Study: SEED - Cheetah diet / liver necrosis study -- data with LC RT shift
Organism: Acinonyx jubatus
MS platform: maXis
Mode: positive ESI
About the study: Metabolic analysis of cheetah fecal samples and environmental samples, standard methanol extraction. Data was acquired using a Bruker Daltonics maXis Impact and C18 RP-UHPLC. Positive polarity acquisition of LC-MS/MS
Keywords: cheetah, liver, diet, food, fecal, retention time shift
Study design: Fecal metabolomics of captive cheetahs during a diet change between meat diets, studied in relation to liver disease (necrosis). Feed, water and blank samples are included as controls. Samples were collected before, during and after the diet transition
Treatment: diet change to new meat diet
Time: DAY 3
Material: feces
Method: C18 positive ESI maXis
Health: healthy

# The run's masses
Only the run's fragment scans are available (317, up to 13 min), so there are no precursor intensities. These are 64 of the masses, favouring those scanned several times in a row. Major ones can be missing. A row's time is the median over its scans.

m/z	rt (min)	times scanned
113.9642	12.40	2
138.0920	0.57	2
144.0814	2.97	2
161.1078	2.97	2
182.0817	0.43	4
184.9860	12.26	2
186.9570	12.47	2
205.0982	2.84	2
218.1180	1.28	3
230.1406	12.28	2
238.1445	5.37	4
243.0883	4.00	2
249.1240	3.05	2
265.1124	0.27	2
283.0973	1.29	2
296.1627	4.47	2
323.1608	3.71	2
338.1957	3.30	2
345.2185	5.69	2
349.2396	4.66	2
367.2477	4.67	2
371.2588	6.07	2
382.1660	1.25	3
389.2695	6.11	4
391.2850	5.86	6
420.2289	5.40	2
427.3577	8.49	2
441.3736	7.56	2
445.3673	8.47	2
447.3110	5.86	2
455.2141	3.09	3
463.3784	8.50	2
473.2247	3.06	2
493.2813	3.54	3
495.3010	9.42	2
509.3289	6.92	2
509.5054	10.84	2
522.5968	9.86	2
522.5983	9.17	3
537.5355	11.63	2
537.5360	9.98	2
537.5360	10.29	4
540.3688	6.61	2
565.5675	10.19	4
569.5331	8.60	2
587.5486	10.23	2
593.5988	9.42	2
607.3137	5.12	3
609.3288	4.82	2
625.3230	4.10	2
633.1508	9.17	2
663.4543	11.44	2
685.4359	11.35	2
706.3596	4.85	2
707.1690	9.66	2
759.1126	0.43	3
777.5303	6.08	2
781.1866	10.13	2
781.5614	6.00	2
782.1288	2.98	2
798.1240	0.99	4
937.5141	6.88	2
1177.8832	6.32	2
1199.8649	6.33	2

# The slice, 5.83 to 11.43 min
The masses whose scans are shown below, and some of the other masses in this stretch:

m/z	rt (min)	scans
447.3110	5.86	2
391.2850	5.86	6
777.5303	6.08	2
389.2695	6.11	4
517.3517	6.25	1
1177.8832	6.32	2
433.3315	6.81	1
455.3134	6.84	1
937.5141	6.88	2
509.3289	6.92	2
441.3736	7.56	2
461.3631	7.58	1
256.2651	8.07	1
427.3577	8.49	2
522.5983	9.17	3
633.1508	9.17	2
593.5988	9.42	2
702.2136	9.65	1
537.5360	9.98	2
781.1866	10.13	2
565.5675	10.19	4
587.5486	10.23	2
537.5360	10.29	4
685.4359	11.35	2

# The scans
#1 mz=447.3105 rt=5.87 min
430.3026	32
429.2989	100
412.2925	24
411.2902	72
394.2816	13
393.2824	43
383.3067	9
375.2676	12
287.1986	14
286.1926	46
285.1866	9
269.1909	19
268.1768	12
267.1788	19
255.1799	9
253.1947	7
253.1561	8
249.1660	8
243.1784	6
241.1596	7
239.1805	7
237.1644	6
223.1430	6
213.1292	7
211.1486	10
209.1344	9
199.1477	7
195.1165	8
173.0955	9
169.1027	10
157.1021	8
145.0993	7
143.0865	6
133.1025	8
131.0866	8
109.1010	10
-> Mass differences fit 2 H2O to 411.2902. Small ions: 157.1021 C12H13+, 143.0865 C11H11+, 131.0866 C10H11+, 109.1010 C8H13+.

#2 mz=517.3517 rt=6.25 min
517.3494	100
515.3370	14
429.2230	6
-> Ion formula probably C29H50NaO6+. This scan alone may not settle the call.

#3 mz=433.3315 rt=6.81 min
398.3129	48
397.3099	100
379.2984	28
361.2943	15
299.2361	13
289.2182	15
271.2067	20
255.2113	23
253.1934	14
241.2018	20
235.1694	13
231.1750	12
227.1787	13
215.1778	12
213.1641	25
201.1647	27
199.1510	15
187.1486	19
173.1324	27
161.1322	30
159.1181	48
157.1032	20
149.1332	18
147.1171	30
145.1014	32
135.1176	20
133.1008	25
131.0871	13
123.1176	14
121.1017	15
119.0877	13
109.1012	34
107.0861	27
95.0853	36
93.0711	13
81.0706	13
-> [M+H-H2O]+ of C27H46O5; probably trihydroxycholestanoic acid, CC(CCCC(C)C1CCC2C3C(O)CC4CC(O)CCC4(C)C3CC(O)C12C)C(=O)O or a near isomer. Confidence 0.81. Likely class: Steroids and steroid derivatives.
Peak assignments:
397.3099 = C27H41O2+ loss of 2 H2O
289.2182 = C19H29O2+
271.2067 = C19H27O+
255.2113 = C19H27+
235.1694 = C15H23O2+
231.1750 = C16H23O+
213.1641 = C16H21+
201.1647 = C15H21+
187.1486 = C14H19+
173.1324 = C13H17+
161.1322 = C12H17+
159.1181 = C12H15+
149.1332 = C11H17+
147.1171 = C11H15+
145.1014 = C11H13+
135.1176 = C10H15+
133.1008 = C10H13+
123.1176 = C9H15+
121.1017 = C9H13+
109.1012 = C8H13+
107.0861 = C8H11+
95.0853 = C7H11+
93.0711 = C7H9+
81.0706 = C6H9+
Structure candidates, most likely first:
trihydroxycholestanoic acid, CC(CCCC(C)C1CCC2C3C(O)CC4CC(O)CCC4(C)C3CC(O)C12C)C(=O)O as [M+H-H2O]+: 0.13
3beta,7alpha-Dihydroxy-5-cholestenoate, CC(CCCC(C)C1CCC2C3C(O)C=C4CC(O)CCC4(C)C3CCC12C)C(=O)O as [M+H]+: 0.04
3beta,4beta-dihydroxycholest-5-en-26-oate, CC(CCCC(C)C1CCC2C3CC=C4C(O)C(O)CCC4(C)C3CCC12C)C(=O)O as [M+H]+: 0.04
something else: 0.79

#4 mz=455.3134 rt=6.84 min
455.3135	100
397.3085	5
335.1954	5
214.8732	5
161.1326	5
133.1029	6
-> Ion formula probably C27H44NaO4+.

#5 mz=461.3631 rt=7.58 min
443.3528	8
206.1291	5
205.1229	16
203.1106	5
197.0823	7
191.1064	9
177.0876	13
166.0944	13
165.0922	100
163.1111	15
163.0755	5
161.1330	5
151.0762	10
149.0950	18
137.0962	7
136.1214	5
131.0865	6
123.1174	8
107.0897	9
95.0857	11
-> Likely formula C29H48O4 ([M+H]+, ion C29H49O4+). Confidence 0.84. Likely class: Prenol lipids.
Peak assignments:
443.3528 = C29H47O3+ loss of H2O
205.1229 = C13H17O2+
197.0823 = C10H13O4+
191.1064 = C12H15O2+
165.0922 = C10H13O2+
163.0755 = C10H11O2+
161.1330 = C12H17+
151.0762 = C9H11O2+
137.0962 = C9H13O+
131.0865 = C10H11+
123.1174 = C9H15+
95.0857 = C7H11+
Structure candidates for C29H48O4 [M+H]+, most likely first:
13'-carboxy-alpha-tocopherol, Cc1c(C)c2c(c(C)c1O)CCC(C)(CCCC(C)CCCC(C)CCCC(C)C(=O)O)O2: 0.47
Cc1c(O)cc2c(c1C)OC(C)(CCCC(C)C(CCC(C)CCCC(C)C)C(=O)O)CC2: 0.05
something else: 0.48

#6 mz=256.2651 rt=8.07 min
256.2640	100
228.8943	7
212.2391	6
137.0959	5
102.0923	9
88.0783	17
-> Ion formula probably C16H34NO+. This scan alone may not settle the call.

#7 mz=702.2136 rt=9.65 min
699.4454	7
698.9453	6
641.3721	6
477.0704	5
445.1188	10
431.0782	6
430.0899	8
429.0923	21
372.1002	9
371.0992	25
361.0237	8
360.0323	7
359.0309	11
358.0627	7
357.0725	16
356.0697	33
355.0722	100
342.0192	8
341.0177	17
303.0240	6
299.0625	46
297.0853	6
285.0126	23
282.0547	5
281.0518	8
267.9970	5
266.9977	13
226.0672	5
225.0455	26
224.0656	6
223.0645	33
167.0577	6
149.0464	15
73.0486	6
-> Likely siloxane background ion. Confidence 0.95.

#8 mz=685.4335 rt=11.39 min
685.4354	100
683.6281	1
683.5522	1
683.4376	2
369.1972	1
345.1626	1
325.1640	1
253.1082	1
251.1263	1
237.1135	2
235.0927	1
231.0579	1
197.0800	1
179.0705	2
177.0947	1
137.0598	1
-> Ion formula probably C42H63NaO4P+. This scan alone may not settle the call.

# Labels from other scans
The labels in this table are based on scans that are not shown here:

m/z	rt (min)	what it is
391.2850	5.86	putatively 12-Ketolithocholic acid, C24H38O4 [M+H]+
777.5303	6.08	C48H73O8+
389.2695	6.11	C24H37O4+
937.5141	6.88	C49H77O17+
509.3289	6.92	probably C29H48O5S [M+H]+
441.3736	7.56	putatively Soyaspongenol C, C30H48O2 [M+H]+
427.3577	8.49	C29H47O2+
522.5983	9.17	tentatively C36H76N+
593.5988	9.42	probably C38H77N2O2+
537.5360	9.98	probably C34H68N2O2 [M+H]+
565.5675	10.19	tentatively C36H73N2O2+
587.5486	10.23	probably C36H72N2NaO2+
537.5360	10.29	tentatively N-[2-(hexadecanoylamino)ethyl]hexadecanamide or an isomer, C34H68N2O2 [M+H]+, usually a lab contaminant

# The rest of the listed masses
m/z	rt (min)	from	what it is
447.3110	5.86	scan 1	not assigned
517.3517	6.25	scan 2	tentatively C29H50NaO6+
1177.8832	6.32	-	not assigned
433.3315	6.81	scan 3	likely trihydroxycholestanoic acid or an isomer, C27H46O5 [M+H-H2O]+
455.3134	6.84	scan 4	tentatively C27H44NaO4+
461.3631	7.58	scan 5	probably C29H48O4 [M+H]+
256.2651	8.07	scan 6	tentatively C16H34NO+
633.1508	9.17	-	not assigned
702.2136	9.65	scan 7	probably a siloxane background ion
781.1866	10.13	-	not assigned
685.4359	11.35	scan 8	tentatively C42H63NaO4P+